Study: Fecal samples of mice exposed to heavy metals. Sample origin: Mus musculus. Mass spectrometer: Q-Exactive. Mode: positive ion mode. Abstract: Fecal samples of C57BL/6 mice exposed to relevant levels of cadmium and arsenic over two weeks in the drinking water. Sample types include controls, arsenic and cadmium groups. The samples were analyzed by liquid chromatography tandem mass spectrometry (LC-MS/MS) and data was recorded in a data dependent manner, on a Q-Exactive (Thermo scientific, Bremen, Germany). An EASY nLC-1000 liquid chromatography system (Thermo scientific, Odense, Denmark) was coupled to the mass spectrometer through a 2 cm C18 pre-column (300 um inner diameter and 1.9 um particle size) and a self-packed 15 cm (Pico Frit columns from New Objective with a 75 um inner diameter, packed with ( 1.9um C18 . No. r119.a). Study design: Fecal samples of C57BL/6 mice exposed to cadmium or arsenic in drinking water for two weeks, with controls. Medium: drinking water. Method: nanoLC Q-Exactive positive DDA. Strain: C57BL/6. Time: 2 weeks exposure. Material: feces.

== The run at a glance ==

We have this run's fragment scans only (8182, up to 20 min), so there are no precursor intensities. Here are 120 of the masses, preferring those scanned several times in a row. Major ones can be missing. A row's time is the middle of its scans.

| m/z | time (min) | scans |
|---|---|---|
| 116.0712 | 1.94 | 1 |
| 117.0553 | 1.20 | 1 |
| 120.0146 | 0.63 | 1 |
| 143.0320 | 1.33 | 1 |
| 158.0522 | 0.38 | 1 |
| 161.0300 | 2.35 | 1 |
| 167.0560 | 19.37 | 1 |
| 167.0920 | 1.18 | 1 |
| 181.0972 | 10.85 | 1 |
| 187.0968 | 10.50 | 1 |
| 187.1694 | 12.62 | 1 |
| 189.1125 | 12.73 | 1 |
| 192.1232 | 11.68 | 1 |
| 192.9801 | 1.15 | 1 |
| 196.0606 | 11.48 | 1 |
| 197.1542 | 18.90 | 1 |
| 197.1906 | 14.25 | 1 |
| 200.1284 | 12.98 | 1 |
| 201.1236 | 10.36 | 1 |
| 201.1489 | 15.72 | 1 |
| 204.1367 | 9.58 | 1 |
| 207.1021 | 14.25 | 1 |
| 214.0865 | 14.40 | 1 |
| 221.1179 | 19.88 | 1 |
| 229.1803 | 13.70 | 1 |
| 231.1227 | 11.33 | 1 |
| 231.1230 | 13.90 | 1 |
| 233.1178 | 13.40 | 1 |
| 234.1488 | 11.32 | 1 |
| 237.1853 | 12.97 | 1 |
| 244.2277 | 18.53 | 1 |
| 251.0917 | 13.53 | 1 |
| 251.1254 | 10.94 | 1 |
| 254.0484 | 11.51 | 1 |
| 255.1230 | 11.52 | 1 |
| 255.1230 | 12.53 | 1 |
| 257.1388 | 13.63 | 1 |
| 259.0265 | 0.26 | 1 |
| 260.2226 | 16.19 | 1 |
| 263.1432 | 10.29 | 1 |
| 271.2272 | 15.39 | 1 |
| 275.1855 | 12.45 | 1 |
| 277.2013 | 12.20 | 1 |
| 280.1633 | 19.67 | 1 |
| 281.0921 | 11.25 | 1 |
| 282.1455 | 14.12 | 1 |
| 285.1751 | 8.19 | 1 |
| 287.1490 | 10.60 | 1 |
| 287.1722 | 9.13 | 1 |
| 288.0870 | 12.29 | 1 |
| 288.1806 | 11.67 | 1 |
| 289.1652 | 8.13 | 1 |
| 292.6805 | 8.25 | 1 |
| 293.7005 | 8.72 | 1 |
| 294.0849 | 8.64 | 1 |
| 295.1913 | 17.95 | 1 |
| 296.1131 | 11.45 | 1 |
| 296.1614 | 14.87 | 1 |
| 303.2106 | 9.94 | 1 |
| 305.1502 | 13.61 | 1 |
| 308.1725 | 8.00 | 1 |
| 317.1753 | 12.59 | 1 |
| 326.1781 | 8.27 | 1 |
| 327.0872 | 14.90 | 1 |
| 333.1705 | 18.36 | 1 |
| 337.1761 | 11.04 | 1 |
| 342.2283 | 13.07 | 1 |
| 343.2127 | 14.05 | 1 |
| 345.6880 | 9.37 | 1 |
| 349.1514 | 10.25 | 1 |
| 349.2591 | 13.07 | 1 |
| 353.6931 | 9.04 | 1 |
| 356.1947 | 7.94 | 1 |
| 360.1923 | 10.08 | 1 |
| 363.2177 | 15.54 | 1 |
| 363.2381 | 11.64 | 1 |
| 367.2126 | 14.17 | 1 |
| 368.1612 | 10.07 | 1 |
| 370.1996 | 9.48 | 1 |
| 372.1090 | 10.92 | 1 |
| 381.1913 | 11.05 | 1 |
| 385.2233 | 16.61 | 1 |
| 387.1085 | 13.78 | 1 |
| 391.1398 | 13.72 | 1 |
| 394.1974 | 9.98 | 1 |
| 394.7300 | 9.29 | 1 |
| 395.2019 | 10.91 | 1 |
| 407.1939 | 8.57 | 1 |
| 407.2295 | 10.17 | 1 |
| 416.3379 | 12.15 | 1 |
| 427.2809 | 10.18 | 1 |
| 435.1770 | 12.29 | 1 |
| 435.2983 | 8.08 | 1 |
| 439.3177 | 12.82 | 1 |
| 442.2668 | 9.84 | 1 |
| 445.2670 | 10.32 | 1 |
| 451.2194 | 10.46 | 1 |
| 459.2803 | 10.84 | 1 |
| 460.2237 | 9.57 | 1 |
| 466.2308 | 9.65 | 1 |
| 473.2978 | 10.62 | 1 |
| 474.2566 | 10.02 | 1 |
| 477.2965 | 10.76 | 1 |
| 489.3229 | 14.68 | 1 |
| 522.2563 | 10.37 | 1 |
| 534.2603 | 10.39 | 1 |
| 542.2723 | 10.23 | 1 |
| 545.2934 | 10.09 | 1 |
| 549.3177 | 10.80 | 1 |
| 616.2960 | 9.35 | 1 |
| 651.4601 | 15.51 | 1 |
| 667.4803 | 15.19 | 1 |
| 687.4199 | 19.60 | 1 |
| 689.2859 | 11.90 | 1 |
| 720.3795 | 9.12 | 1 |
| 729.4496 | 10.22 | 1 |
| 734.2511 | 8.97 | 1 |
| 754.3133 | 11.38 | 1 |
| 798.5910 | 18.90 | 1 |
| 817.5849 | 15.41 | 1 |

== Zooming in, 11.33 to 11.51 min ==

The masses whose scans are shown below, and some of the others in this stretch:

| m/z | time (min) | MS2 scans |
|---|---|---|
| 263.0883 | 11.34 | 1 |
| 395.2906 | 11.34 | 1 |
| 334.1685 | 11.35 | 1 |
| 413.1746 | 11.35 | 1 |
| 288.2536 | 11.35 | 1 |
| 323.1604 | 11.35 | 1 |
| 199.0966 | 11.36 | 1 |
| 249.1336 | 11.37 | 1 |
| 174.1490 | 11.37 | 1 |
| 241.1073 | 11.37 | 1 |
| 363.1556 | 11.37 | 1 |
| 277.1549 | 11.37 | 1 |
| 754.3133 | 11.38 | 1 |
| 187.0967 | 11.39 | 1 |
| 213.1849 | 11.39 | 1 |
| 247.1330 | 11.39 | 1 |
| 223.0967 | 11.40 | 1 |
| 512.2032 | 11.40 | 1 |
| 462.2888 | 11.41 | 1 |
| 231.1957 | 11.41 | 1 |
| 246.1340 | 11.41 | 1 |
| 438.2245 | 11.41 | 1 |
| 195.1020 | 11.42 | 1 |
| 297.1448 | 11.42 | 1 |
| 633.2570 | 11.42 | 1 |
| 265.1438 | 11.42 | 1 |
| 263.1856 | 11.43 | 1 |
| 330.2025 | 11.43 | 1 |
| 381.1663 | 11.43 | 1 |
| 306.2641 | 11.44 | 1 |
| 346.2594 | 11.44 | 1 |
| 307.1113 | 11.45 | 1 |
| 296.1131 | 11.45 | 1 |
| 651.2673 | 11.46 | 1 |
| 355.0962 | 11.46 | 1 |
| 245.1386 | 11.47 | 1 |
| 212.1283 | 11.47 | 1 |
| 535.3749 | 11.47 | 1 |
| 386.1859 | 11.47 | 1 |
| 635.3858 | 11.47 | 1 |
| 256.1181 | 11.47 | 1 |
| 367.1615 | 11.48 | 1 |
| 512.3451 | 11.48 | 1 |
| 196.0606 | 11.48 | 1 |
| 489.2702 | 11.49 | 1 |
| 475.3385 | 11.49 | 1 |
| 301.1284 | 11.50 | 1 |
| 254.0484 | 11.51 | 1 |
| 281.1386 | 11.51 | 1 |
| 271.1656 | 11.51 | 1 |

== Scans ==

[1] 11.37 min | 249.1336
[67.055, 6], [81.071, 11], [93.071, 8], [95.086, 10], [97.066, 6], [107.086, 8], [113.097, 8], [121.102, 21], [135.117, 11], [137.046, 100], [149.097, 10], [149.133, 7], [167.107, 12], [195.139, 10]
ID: Composition C11H21O6+; not identified further. Another ion of the same compound would help confirm this. Confidence 0.97.

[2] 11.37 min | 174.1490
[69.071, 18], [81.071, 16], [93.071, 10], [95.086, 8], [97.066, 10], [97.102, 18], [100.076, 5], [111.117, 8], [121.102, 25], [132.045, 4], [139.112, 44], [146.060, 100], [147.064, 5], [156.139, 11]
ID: Mass differences fit H2O to 156.139, H2O + NH3 to 139.112. Fragment formulas: 139.112 C9H15O+, 121.102 C9H13+, 97.102 C7H13+, 69.071 C5H9+. Best ion formula, uncertain: C9H20NO2+. Confidence 0.89.
Structure candidates, most likely first:
- -Nonanolactone, CCCCCC1CCC(=O)O1 as [M+NH4]+, p=0.07
- 3-hydroxynonanamide, CCCCCCC(O)CC(N)=O as [M+H]+, p=0.07
- 4-hexyloxetan-2-one, CCCCCCC1CC(=O)O1 as [M+NH4]+, p=0.04
- none of these, p=0.82

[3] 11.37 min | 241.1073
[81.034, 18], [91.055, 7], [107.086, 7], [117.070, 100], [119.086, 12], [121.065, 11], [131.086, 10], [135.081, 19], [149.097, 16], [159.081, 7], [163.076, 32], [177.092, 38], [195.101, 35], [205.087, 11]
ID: Ion C12H17O5+, likely [M+H]+ of C12H16O5; structure open. Confidence 0.95.

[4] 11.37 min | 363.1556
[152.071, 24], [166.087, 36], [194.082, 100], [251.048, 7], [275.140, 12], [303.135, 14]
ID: Best ion formula, uncertain: C18H23N2O6+. Confidence 0.50.

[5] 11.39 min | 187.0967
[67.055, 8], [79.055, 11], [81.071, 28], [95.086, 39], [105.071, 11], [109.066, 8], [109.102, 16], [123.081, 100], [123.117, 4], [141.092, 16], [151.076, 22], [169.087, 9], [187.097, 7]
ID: Ion C9H15O4+, likely [M+H]+ of C9H14O4; structure open. Confidence 0.87.

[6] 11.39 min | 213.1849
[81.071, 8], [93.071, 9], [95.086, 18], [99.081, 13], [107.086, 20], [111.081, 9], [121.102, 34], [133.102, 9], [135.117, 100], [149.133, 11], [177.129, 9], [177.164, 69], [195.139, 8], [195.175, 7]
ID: Ion C13H25O2+, likely [M+H]+ of C13H24O2; structure open. Confidence 0.98.

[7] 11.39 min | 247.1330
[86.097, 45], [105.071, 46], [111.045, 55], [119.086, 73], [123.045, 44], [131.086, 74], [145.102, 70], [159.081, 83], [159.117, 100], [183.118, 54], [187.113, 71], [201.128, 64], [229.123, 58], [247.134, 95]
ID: Mass differences fit H2O to 229.123, CH2O2 to 201.128, C2H4O2 to 187.113, CH2O2 + H2O to 183.118. Small ions: 159.117 C12H15+, 145.102 C11H13+, 131.086 C10H11+, 119.086 C9H11+, 111.045 C6H7O2+.

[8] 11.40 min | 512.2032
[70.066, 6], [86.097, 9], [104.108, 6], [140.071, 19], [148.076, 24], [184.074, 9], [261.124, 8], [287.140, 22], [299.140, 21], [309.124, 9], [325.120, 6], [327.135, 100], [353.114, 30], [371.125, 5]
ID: Best ion formula, uncertain: C26H30N3O8+. Confidence 0.75.

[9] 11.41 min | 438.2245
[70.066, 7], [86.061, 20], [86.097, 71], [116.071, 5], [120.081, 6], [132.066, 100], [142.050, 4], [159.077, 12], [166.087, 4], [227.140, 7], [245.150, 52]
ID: Small ions: 159.077 C6H11N2O3+, 132.066 C5H10NO3+, 86.097 C5H12N+, 86.061 C4H8NO+, 70.066 C4H8N+. Often a marker: 86.097 (leucine or isoleucine immonium); isomers are possible. Formula candidates: C21H32N3O7+ 0.43.

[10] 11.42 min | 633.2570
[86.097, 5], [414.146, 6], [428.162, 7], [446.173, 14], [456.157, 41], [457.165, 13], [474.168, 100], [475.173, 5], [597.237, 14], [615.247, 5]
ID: Mass differences fit 2 H2O to 597.237. Assigned product ions: 474.168 C26H24N3O6+, 456.157 C26H22N3O5+, 446.173 C25H24N3O5+. Ion C33H37N4O9+, likely [M+H]+ of C33H36N4O9; structure open. Confidence 0.79.

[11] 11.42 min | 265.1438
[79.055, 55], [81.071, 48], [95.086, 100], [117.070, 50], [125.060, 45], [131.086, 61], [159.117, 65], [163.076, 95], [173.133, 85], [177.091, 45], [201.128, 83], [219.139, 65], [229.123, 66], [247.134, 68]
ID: Mass differences fit H2O to 247.134, 2 H2O to 229.123, CH2O2 to 219.139, CH2O2 + H2O to 201.128. Small ions: 173.133 C13H17+, 159.117 C12H15+, 131.086 C10H11+, 95.086 C7H11+, 79.055 C6H7+.

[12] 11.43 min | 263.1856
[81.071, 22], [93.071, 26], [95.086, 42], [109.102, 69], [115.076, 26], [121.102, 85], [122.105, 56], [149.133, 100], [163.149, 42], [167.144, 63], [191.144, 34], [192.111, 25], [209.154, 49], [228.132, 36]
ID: Assigned ions: 167.144 C11H19O+, 149.133 C11H17+, 121.102 C9H13+, 109.102 C8H13+. Composition C13H27O5+; not identified further. Confidence 0.99.

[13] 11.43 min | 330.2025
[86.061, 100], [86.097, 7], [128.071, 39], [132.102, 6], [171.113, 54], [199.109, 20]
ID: Small ions: 128.071 C6H10NO2+, 86.097 C5H12N+, 86.061 C4H8NO+. Formula candidates: C15H28N3O5+ 0.28.

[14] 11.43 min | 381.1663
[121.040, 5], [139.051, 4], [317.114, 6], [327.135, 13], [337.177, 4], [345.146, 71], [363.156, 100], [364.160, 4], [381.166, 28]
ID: Fragments: 363.156 C18H23N2O6+, 345.146 C18H21N2O5+, 327.135 C18H19N2O4+. Best formula C18H24N2O7 as [M+H]+; not identified further.

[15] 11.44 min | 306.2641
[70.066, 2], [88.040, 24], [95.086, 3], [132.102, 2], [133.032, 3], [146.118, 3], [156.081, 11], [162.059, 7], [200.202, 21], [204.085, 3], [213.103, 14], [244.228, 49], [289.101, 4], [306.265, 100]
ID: Assigned ions: 244.228 C14H30NO2+, 88.040 C3H6NO2+. Best ion formula, uncertain: C16H36NO4+. Confidence 0.59.
Structure candidates for C16H35NO4 [M+H]+, most likely first:
- OCCCCCCCCCCN(CCO)CCOCCO (in silico), p=0.11
- none of these, p=0.89

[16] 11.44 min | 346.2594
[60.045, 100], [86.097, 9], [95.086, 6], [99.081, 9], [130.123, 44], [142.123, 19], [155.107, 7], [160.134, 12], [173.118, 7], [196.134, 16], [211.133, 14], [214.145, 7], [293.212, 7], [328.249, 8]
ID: Fragment formulas: 160.134 C8H18NO2+, 142.123 C8H16NO+, 130.123 C7H16NO+, 99.081 C6H11O+, 86.097 C5H12N+, 60.045 C2H6NO+. C18H36NO5+ fits the precursor's mass; [M+H]+ of C18H35NO5. Structure not assigned.

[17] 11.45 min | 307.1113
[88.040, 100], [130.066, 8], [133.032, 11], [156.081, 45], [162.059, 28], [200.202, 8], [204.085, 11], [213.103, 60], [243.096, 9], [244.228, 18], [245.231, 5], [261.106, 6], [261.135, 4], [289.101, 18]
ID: Mass differences fit H2O to 289.101. Peaks explained: 213.103 C13H13N2O+, 162.059 C6H12NO2S+, 156.081 C11H10N+, 88.040 C3H6NO2+. Best ion formula, uncertain: C15H19N2O3S+. Confidence 0.56.

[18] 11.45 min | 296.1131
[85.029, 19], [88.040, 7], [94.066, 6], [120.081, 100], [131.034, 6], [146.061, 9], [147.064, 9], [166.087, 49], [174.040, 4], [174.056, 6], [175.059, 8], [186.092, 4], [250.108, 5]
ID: Peaks explained: 166.087 C9H12NO2+, 146.061 C9H8NO+, 120.081 C8H10N+, 85.029 C4H5O2+. Ion C14H18NO6+, likely [M+H]+ of C14H17NO6; structure open. Confidence 0.95.
Structure candidates for C14H17NO6 [M+H]+, most likely first:
- O=C(CCC(O)C(=O)O)NC(Cc1ccccc1)C(=O)O (in silico), p=0.20
- 2-[[(1R)-1-carboxy-2-phenylethyl]amino]pentanedioic acid, O=C(O)CCC(NC(Cc1ccccc1)C(=O)O)C(=O)O, p=0.03
- none of these, p=0.77

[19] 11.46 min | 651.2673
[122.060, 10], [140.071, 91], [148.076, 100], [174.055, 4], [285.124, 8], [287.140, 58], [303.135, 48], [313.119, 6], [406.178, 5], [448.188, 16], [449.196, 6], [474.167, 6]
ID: Mass differences fit C8H13NO5 to 448.188. Assigned ions: 148.076 C9H10NO+, 140.071 C7H10NO2+. Ion C33H39N4O10+, likely [M+H]+ of C33H38N4O10; structure open. Confidence 0.81.

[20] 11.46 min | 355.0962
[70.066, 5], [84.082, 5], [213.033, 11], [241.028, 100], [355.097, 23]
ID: Formula candidates: C15H19N2O6S+ 0.66. Top candidate: [M+H]+ of C15H18N2O6S. If C15H19N2O6S+: assigned ions: 241.028 C9H9N2O4S+, 213.033 C8H9N2O3S+, 84.082 C5H10N+, 70.066 C4H8N+.

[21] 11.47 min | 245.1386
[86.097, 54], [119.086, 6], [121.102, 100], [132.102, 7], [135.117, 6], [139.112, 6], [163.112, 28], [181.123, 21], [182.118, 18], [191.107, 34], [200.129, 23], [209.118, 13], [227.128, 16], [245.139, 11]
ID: Mass differences fit H2O to 227.128, 2 H2O to 209.118, 3 H2O to 191.107, CH2O2 + H2O to 181.123. Small ions: 135.117 C10H15+, 121.102 C9H13+, 86.097 C5H12N+. Often a marker: 86.097 (leucine or isoleucine immonium); isomers are possible.

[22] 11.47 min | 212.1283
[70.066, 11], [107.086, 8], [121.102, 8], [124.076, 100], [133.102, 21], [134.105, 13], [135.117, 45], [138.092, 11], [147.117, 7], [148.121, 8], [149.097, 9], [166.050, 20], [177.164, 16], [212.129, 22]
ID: Assigned product ions: 149.097 C10H13O+, 138.092 C8H12NO+, 135.117 C10H15+, 133.102 C10H13+, 124.076 C7H10NO+, 70.066 C4H8N+. Composition C11H18NO3+; not identified further. Confidence 0.93.

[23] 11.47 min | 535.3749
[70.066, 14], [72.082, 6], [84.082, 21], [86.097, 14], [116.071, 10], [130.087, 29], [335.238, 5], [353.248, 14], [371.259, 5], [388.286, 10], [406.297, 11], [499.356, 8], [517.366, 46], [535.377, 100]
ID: Mass differences fit H2O to 517.366, 2 H2O to 499.356. Peaks explained: 517.366 C30H49N2O5+, 130.087 C6H12NO2+. Ion C30H51N2O6+, likely [M+H]+ of C30H50N2O6; structure open. Confidence 0.82.

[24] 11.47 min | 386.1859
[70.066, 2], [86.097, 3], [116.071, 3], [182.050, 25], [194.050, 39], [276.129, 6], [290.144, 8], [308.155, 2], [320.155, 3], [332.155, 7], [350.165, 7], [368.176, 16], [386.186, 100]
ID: Mass differences fit H2O to 368.176, 2 H2O to 350.165, 3 H2O to 332.155. Small ions: 116.071 C5H10NO2+, 86.097 C5H12N+, 70.066 C4H8N+.

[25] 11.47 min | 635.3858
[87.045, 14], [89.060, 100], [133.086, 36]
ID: Peaks explained: 133.086 C6H13O3+, 89.060 C4H9O2+, 87.045 C4H7O2+. Likely HO-PEG14-OH, OCCOCCOCCOCCOCCOCCOCCOCCOCCOCCOCCOCCOCCOCCO (C28H58O15, [M+H]+). Confidence 0.83.
Structure candidates for C28H58O15 [M+H]+, most likely first:
- HO-PEG14-OH, OCCOCCOCCOCCOCCOCCOCCOCCOCCOCCOCCOCCOCCOCCO, p=0.83
- none of these, p=0.17

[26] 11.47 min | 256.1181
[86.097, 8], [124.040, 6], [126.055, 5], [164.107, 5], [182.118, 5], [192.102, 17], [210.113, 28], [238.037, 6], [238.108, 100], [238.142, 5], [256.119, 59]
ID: Ion C12H18NO5+, likely [M+H]+ of C12H17NO5; structure open. Confidence 0.83.

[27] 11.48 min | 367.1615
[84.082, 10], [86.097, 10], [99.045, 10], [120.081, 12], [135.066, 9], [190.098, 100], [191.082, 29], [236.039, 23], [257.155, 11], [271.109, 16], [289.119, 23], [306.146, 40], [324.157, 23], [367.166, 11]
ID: Mass differences fit HNCO to 324.157. Best ion formula, uncertain: C16H23N4O6+. A better scan would help confirm this. Confidence 0.82.

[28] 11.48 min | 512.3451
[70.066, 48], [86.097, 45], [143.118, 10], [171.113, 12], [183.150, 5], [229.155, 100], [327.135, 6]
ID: Peaks explained: 229.155 C11H21N2O3+, 171.113 C8H15N2O2+, 86.097 C5H12N+, 70.066 C4H8N+. Ion C25H46N5O6+, likely [M+H]+ of C25H45N5O6; structure open. Confidence 0.98.

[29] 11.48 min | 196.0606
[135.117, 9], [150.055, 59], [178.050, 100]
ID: Assigned product ions: 178.050 C9H8NO3+, 150.055 C8H8NO2+. Ion C9H10NO4+, likely [M+H]+ of C9H9NO4; structure open. Confidence 0.96.
Structure candidates for C9H9NO4 [M+H]+, most likely first:
- 2-Hydroxy-7-methoxy-2H-1,4-benzoxazin-3(4H)-one, COc1ccc2c(c1)OC(O)C(=O)N2, p=0.33
- none of these, p=0.67

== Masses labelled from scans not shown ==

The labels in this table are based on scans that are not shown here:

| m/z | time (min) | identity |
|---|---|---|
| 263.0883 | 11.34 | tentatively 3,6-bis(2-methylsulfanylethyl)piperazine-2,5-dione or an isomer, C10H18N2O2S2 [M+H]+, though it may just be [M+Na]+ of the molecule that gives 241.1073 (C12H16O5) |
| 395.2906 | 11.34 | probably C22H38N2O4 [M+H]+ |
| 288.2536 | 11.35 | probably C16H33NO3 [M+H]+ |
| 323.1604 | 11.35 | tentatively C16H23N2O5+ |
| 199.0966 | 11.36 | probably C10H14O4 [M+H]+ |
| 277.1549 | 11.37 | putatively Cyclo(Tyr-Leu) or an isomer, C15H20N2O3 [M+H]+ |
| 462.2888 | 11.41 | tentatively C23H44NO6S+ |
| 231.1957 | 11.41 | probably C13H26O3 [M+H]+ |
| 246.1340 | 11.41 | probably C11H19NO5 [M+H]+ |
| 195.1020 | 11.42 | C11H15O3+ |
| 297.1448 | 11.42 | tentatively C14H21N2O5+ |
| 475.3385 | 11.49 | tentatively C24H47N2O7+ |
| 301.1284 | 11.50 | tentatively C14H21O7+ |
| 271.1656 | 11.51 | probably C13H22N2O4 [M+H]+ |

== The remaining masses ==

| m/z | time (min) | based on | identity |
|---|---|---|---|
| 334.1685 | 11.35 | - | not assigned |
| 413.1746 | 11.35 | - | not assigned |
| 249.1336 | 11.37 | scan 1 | probably C11H21O6+ |
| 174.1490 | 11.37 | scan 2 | tentatively C9H20NO2+ |
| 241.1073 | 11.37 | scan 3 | probably C12H16O5 [M+H]+ |
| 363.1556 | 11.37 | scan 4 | tentatively C18H23N2O6+ |
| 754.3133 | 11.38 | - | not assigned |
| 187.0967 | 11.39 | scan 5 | probably C9H14O4 [M+H]+ |
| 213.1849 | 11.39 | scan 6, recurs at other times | probably C13H24O2 [M+H]+ (perhaps background, or a peak's tail) |
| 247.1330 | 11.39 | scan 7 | not assigned |
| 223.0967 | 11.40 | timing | probably [M+H-H2O]+ of the molecule that gives 241.1073 (C12H16O5) |
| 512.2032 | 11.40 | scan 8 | tentatively C26H30N3O8+ |
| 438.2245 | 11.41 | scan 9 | not assigned |
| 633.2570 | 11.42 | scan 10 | probably C33H36N4O9 [M+H]+ |
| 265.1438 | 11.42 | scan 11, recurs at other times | not assigned (perhaps background, or a peak's tail) |
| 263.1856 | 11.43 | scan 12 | C13H27O5+ |
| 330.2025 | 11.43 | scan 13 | not assigned |
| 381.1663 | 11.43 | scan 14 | probably C18H24N2O7 [M+H]+ |
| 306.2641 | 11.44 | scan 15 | tentatively C16H36NO4+ |
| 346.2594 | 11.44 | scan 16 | probably C18H35NO5 [M+H]+ |
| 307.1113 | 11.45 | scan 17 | tentatively C15H19N2O3S+ |
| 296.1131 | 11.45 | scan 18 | probably C14H17NO6 [M+H]+ |
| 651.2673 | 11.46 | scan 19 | probably C33H38N4O10 [M+H]+ |
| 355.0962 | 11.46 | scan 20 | not assigned |
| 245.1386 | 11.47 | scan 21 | not assigned |
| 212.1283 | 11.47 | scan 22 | C11H18NO3+ |
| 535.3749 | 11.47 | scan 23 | probably C30H50N2O6 [M+H]+ |
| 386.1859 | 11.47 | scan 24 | not assigned |
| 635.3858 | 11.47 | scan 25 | likely HO-PEG14-OH, C28H58O15 [M+H]+, usually a lab contaminant |
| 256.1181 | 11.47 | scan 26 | probably C12H17NO5 [M+H]+ |
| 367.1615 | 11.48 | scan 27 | tentatively C16H23N4O6+ |
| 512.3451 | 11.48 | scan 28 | probably C25H45N5O6 [M+H]+ |
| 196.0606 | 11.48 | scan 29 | probably C9H9NO4 [M+H]+ |
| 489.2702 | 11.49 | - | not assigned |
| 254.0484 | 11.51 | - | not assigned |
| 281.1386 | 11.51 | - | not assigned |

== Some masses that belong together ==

- At 11.37 min, 2 masses probably come from one molecule, C12H16O5: 241.1073 [M+H]+ and 223.0967 [M+H-H2O]+.